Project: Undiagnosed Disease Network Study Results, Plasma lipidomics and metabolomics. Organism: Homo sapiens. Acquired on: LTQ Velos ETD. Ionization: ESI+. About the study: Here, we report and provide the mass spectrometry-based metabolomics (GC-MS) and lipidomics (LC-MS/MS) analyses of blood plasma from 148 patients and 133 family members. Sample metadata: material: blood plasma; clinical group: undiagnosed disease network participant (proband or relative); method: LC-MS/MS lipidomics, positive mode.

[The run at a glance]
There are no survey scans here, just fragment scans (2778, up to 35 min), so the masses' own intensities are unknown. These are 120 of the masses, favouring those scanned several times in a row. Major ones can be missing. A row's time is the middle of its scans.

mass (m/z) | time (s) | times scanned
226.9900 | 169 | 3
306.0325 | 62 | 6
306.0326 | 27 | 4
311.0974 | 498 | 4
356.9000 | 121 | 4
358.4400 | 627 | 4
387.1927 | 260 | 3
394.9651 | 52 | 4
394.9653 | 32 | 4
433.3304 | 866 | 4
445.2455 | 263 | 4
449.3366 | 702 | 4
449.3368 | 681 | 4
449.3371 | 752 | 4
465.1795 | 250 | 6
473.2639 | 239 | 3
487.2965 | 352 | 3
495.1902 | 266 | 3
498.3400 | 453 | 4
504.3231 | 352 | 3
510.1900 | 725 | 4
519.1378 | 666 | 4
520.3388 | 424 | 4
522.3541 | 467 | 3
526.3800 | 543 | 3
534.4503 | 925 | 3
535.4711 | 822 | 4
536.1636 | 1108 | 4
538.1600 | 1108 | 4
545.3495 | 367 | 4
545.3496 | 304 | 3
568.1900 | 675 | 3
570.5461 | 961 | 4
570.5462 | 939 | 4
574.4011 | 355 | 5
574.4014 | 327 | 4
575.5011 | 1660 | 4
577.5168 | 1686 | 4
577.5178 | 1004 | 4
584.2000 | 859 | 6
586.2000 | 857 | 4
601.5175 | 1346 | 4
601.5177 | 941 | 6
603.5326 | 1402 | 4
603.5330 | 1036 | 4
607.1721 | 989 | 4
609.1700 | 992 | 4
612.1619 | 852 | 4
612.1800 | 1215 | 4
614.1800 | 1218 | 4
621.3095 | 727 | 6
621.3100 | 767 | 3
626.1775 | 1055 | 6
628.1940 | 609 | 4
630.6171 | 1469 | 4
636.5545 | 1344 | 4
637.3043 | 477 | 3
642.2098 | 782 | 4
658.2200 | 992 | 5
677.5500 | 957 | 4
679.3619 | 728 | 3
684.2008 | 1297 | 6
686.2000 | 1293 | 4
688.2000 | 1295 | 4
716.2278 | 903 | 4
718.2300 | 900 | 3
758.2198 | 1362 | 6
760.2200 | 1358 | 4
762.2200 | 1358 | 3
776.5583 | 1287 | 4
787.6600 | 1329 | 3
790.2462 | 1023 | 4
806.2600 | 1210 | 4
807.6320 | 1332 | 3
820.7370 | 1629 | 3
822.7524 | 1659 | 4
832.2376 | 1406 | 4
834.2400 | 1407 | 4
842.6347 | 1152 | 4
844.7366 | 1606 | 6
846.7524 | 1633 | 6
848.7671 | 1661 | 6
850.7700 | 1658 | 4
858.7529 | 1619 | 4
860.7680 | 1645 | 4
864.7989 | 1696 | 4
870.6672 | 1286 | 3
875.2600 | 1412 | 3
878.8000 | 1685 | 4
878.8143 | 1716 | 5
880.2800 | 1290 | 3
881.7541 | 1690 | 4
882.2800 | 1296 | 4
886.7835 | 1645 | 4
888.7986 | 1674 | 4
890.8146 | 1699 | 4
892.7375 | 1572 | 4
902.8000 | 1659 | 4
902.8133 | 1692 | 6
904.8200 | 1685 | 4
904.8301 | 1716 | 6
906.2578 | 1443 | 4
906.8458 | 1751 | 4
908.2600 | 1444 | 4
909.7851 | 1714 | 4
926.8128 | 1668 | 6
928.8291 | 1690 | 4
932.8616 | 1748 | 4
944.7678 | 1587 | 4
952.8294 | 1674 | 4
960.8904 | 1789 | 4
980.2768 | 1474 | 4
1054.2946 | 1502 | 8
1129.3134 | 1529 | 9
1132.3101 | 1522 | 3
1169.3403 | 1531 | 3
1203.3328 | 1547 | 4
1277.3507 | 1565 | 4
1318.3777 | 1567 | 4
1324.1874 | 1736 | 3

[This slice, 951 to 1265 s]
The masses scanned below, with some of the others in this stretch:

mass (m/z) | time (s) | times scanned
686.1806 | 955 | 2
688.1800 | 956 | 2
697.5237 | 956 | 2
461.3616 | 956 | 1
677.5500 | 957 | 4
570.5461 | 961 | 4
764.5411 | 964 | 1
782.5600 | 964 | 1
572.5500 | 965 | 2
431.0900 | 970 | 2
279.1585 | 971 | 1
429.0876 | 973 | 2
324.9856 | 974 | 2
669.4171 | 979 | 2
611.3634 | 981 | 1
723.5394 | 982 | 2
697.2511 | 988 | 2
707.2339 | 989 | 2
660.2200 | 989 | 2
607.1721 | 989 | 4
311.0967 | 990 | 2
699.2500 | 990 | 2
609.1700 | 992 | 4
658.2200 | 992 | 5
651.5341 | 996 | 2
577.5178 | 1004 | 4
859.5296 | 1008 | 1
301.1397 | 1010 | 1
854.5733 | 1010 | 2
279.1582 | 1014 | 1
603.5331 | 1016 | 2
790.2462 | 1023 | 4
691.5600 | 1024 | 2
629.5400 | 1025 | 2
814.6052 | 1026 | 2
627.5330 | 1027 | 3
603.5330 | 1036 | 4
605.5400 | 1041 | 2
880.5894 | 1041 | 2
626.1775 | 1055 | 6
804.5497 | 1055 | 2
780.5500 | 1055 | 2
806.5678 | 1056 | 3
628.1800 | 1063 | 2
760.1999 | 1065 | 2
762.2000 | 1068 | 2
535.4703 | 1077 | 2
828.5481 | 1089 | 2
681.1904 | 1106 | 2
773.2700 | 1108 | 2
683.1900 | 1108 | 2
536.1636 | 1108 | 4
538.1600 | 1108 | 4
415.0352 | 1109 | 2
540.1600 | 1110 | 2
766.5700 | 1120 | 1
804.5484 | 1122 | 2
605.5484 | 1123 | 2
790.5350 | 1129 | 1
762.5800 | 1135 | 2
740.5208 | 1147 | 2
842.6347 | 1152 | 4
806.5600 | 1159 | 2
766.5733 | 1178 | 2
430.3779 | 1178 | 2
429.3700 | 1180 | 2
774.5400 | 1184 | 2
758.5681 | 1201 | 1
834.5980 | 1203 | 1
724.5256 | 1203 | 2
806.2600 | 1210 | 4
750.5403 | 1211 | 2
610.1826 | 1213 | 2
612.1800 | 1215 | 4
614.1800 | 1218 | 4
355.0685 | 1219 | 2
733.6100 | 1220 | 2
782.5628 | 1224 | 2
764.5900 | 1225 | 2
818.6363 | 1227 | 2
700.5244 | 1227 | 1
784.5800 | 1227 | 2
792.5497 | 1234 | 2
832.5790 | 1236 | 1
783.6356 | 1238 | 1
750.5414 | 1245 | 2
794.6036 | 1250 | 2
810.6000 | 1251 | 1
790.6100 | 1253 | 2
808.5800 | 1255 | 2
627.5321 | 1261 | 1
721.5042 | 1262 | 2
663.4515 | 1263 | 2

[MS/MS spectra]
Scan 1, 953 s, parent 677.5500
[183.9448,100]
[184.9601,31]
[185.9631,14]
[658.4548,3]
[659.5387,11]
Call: Reads as inorganic or metal-containing ion.

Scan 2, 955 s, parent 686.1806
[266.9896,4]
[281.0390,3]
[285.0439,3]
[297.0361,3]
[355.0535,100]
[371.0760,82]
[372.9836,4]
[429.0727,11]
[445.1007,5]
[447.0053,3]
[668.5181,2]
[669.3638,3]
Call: Reads as siloxane background ion. A better scan would help confirm this.

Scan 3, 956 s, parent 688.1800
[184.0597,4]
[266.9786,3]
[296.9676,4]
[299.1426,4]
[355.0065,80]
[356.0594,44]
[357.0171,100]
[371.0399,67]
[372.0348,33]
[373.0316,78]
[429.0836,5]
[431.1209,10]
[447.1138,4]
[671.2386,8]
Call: Reads as siloxane background ion. A better scan would help confirm this.

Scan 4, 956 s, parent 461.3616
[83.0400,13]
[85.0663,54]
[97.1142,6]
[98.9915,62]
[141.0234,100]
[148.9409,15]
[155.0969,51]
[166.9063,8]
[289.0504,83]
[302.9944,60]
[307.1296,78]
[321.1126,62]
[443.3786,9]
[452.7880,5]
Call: Ion formula C29H49O4+; adduct and structure open. A better scan would help confirm this. Some main peaks are unassigned, so the spectrum may be mixed.

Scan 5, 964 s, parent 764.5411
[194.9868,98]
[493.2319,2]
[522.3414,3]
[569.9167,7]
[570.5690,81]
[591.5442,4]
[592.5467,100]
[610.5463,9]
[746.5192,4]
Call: Ion formula probably C40H79NO10P+. A better scan would help confirm this.

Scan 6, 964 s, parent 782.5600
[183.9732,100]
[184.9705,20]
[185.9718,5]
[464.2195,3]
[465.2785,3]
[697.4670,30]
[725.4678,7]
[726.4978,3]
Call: Ion formula probably C44H79NO8P+. The selected precursor is its M+2 isotope peak.

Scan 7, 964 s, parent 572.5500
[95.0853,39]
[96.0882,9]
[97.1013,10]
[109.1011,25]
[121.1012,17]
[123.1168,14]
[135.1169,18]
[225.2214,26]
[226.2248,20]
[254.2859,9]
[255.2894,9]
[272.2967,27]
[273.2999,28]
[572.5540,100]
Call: Fragments with one fitting formula: 135.1169 C10H15+, 123.1168 C9H15+, 121.1012 C9H13+, 109.1011 C8H13+, 97.1013 C7H13+, 95.0853 C7H11+.

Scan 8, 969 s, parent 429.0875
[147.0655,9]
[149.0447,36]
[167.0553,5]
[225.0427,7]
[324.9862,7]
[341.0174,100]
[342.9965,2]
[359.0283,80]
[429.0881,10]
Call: Reads as siloxane background ion.

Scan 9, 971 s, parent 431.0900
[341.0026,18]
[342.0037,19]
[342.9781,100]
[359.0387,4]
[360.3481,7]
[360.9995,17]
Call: Reads as inorganic or metal-containing ion. A better scan would help confirm this.

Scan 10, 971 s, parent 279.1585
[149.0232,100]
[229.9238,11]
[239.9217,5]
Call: Likely formula C16H22O4 ([M+H]+, ion C16H23O4+). Likely class: Benzene and substituted derivatives.
Peaks:
149.0232 = C8H5O3+

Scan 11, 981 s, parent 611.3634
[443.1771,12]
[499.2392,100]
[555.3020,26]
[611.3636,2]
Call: Ion formula probably C40H52O3P+.
Peaks:
443.1771 = C28H28O3P+
499.2392 = C32H36O3P+
555.3020 = C36H44O3P+ (loss of C4H8)
611.3636 = C40H52O3P+ (precursor)
Possible structures for C40H51O3P [M+H]+ (probability):
CC(C)(C)c1ccc(OP(Oc2ccc(-c3ccccc3)cc2)Oc2ccc(C(C)(C)C)cc2C(C)(C)C)c(C(C)(C)C)c1 (in silico) 10%
not listed 90%

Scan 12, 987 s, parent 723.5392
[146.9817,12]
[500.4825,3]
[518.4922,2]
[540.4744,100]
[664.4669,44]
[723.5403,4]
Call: Tentatively the lipid SM 34:2;O2 (C39H77N2O6P, [M+Na]+).
Peaks:
146.9817 = C2H5NaO4P+
540.4744 = C34H63NNaO2+
664.4669 = C36H68NNaO6P+ (loss of C3H9N)
723.5403 = C39H77N2NaO6P+ (precursor)

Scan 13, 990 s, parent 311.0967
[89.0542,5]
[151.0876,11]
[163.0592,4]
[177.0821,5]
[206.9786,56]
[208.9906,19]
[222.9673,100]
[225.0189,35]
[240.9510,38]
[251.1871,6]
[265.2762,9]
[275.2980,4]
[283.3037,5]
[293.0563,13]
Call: Reads as siloxane background ion. A better scan would help confirm this.

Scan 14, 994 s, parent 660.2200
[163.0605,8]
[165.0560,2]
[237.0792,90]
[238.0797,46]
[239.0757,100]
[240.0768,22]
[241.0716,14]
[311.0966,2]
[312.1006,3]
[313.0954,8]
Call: Ranked ion formulas (unconfirmed): C31H38N3O11S+ 0.11.

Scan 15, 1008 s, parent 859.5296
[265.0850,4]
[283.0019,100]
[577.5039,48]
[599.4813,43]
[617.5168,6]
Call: Tentatively the lipid PI 36:4 (C45H79O13P, [M+H]+). A better scan would help confirm this.
Peaks:
577.5039 = C33H69O7+

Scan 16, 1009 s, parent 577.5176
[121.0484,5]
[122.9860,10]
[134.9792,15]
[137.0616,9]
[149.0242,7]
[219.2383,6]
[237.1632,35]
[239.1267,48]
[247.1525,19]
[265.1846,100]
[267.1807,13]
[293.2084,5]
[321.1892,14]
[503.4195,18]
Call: Ion formula C37H69O4+; adduct and structure open. A better scan would help confirm this. Some main peaks are unassigned, so the spectrum may be mixed.

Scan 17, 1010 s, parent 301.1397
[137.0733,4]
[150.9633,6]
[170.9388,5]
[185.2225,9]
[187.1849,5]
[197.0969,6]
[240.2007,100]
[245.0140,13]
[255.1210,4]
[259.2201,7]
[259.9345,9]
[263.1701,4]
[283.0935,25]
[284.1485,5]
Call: Ion formula C16H22NaO4+; adduct and structure open. Another ion of the same compound would help confirm this. Some main peaks are unassigned, so the spectrum may be mixed.

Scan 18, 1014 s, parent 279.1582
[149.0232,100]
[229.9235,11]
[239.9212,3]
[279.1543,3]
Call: Likely formula C16H22O4 ([M+H]+, ion C16H23O4+). Likely class: Benzene and substituted derivatives.
Peaks:
149.0232 = C8H5O3+

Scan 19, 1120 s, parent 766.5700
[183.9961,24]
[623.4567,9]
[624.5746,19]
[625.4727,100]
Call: Ion formula probably C44H81NO7P+. A better scan would help confirm this. Some main peaks are unassigned, so the spectrum may be mixed.

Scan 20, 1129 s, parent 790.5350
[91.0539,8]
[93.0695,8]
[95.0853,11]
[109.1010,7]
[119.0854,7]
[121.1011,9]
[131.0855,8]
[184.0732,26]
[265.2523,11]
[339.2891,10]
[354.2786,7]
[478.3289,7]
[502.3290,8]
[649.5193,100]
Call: Ion formula C45H77NO8P+; adduct and structure open. Likely class: Glycerophospholipids.
Peaks:
91.0539 = C7H7+
93.0695 = C7H9+
95.0853 = C7H11+
109.1010 = C8H13+
119.0854 = C9H11+
121.1011 = C9H13+
131.0855 = C10H11+
184.0732 = C5H15NO4P+
265.2523 = C18H33O+
339.2891 = C21H39O3+
354.2786 = C24H36NO+
478.3289 = C24H49NO6P+
502.3290 = C26H49NO6P+
649.5193 = C43H69O4+

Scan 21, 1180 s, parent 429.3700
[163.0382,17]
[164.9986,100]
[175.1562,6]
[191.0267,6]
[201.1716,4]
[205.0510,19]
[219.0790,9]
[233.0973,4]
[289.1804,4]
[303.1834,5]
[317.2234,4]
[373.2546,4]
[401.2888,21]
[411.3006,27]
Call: Ion formula C29H49O2+; adduct and structure open. A better scan would help confirm this. Some main peaks are unassigned, so the spectrum may be mixed.

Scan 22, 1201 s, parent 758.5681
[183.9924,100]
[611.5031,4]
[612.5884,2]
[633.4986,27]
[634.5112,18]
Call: Ion formula probably C42H81NO8P+. A better scan would help confirm this.
Peaks:
183.9924 = C7H5O4P+•
633.4986 = C39H70O4P+

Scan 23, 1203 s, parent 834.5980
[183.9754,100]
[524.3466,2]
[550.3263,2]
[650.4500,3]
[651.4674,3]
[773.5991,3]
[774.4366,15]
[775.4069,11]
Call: Ion formula probably C48H85NO8P+. A better scan would help confirm this.

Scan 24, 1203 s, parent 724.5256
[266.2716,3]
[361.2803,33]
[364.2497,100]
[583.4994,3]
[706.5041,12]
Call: Ion formula probably C41H75NO7P+.

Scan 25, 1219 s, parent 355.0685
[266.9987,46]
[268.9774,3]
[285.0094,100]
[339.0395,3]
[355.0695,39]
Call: Reads as siloxane background ion.

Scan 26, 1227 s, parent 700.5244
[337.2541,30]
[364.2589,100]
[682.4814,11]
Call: Ion formula probably C39H75NO7P+. A better scan would help confirm this.
Peaks:
364.2589 = C22H36O4+•

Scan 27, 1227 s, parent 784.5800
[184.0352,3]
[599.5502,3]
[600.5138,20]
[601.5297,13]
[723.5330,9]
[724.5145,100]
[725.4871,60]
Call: Ion formula probably C44H83NO8P+. A better scan would help confirm this. Some main peaks are unassigned, so the spectrum may be mixed.

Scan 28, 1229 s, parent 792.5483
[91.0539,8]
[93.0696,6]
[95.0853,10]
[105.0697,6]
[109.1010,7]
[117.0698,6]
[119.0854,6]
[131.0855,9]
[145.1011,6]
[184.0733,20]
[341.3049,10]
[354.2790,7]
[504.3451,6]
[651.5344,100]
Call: Ion formula C45H79NO8P+; adduct and structure open.
Peaks:
91.0539 = C7H7+
93.0696 = C7H9+
95.0853 = C7H11+
105.0697 = C8H9+
109.1010 = C8H13+
117.0698 = C9H9+
119.0854 = C9H11+
131.0855 = C10H11+
145.1011 = C11H13+
184.0733 = C5H15NO4P+
341.3049 = C21H41O3+
354.2790 = C24H36NO+
504.3451 = C26H51NO6P+
651.5344 = C43H71O4+

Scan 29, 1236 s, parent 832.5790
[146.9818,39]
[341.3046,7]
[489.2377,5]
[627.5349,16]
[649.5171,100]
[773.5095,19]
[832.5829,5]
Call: Tentatively the lipid PC 38:4 (C46H84NO8P, [M+Na]+).
Peaks:
146.9818 = C2H5NaO4P+
341.3046 = C21H41O3+
489.2377 = C25H39NaO6P+
627.5349 = C41H71O4+
773.5095 = C43H75NaO8P+ (loss of C3H9N)
832.5829 = C46H84NNaO8P+ (precursor)

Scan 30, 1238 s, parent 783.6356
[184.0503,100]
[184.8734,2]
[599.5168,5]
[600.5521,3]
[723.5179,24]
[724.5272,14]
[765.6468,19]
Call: Probably SM 40:3;O2, C45H87N2O6P, as [M+H]+. A better scan would help confirm this.
Peaks:
599.5168 = C36H72O4P+

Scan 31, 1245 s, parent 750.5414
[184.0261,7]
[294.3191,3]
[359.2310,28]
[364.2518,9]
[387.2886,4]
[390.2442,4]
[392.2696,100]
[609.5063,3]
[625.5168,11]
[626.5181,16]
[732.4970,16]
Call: Ion formula probably C43H77NO7P+.
Peaks:
387.2886 = C25H39O3+

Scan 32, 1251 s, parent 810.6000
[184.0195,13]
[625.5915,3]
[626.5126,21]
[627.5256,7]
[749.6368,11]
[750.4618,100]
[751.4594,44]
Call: Ion formula probably C46H85NO8P+. A better scan would help confirm this. Some main peaks are unassigned, so the spectrum may be mixed.

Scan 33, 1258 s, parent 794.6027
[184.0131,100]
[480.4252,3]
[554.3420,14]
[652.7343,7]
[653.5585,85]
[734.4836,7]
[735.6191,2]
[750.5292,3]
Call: Tentatively the lipid PC 38:3 (C46H86NO8P, [M+H-H2O]+). A better scan would help confirm this.

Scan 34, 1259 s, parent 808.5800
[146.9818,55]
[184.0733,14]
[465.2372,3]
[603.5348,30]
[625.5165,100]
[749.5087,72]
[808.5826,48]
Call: Ion formula probably C44H84NNaO8P+.
Peaks:
146.9818 = C2H5NaO4P+
603.5348 = C39H71O4+
749.5087 = C41H75NaO8P+ (loss of C3H9N)
808.5826 = C44H84NNaO8P+ (precursor)

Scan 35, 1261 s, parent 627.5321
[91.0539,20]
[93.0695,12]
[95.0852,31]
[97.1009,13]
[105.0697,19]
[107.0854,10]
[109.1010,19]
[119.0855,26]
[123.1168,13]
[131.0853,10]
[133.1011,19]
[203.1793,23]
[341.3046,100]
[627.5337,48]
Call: Likely formula C41H72O5 ([M+H-H2O]+, ion C41H71O4+). Likely class: Glycerolipids.
Peaks:
91.0539 = C7H7+
93.0695 = C7H9+
95.0852 = C7H11+
97.1009 = C7H13+
105.0697 = C8H9+
107.0854 = C8H11+
109.1010 = C8H13+
119.0855 = C9H11+
123.1168 = C9H15+
131.0853 = C10H11+
133.1011 = C10H13+
203.1793 = C15H23+
341.3046 = C21H41O3+
627.5337 = C41H71O4+ (precursor)

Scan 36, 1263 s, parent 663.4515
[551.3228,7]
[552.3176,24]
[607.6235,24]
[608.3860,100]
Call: Ion formula C42H64O4P+; adduct and structure open. A better scan would help confirm this. Some main peaks are unassigned, so the spectrum may be mixed.

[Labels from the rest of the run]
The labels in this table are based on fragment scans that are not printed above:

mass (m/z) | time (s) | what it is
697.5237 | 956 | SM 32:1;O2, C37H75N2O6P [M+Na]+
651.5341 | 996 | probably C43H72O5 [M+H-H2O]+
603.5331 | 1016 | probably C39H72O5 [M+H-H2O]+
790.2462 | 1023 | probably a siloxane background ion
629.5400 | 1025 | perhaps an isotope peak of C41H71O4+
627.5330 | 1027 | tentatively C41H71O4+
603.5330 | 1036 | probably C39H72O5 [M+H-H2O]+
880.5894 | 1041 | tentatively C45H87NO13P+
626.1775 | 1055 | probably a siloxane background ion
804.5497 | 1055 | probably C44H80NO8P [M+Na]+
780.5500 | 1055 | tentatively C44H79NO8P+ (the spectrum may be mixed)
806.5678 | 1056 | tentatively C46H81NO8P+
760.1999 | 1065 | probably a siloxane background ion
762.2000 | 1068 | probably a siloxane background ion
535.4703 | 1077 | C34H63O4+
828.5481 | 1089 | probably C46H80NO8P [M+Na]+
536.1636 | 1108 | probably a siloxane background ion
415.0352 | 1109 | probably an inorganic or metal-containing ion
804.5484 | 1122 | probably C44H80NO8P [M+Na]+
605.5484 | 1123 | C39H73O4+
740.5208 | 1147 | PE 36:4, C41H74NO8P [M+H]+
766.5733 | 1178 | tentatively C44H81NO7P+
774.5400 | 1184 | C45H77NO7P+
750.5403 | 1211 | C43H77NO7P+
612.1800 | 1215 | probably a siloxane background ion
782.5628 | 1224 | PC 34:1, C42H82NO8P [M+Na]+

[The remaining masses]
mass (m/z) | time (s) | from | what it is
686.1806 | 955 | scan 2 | probably a siloxane background ion
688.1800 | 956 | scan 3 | probably a siloxane background ion
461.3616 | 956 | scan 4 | probably C29H49O4+ (the spectrum may be mixed)
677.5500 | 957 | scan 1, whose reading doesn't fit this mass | unknown
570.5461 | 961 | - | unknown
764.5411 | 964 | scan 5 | tentatively C40H79NO10P+
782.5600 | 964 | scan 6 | perhaps an isotope peak of C44H79NO8P+
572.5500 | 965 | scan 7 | unknown
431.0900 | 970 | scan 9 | probably an inorganic or metal-containing ion
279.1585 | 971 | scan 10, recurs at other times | probably C16H22O4 [M+H]+ (perhaps background, or a peak's tail)
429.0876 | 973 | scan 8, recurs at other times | probably a siloxane background ion (perhaps background, or a peak's tail)
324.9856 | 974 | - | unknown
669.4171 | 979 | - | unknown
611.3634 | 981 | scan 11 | tentatively C40H52O3P+
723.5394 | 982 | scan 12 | tentatively SM 34:2;O2, C39H77N2O6P [M+Na]+
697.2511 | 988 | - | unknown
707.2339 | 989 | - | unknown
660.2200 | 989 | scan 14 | unknown
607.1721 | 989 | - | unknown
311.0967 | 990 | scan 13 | probably a siloxane background ion
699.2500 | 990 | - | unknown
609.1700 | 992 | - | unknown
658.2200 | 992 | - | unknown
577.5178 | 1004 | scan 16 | probably C37H69O4+ (the spectrum may be mixed)
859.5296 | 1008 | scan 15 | tentatively PI 36:4, C45H79O13P [M+H]+
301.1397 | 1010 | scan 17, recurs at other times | probably C16H22NaO4+ (the spectrum may be mixed) (perhaps background, or a peak's tail)
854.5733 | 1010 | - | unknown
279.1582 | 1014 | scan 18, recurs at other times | probably C16H22O4 [M+H]+ (perhaps background, or a peak's tail)
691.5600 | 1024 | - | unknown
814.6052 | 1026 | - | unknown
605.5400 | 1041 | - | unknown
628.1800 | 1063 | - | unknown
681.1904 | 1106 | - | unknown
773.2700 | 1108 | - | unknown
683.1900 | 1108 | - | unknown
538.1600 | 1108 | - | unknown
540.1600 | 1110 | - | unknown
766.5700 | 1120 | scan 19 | tentatively C44H81NO7P+ (the spectrum may be mixed)
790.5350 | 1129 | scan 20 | C45H77NO8P+
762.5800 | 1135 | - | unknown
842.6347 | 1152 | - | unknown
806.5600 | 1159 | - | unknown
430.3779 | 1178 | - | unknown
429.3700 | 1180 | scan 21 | probably C29H49O2+ (the spectrum may be mixed)
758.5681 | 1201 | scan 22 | tentatively C42H81NO8P+
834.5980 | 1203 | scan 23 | tentatively C48H85NO8P+
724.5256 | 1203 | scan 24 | tentatively C41H75NO7P+
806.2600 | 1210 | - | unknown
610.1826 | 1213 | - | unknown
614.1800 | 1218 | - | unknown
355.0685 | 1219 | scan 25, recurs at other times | probably a siloxane background ion (perhaps background, or a peak's tail)
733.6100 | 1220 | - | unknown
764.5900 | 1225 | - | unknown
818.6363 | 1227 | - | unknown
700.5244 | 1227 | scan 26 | tentatively C39H75NO7P+
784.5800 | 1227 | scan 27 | tentatively C44H83NO8P+ (the spectrum may be mixed)
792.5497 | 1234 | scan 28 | C45H79NO8P+
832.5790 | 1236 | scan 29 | tentatively PC 38:4, C46H84NO8P [M+Na]+
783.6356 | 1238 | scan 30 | likely SM 40:3;O2, C45H87N2O6P [M+H]+
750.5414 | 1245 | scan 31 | tentatively C43H77NO7P+
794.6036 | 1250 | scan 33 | tentatively PC 38:3, C46H86NO8P [M+H-H2O]+
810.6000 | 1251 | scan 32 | tentatively C46H85NO8P+ (the spectrum may be mixed)
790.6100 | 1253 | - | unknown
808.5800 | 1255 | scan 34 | tentatively C44H84NNaO8P+
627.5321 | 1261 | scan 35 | probably C41H72O5 [M+H-H2O]+
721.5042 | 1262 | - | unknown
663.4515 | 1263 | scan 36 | probably C42H64O4P+ (the spectrum may be mixed)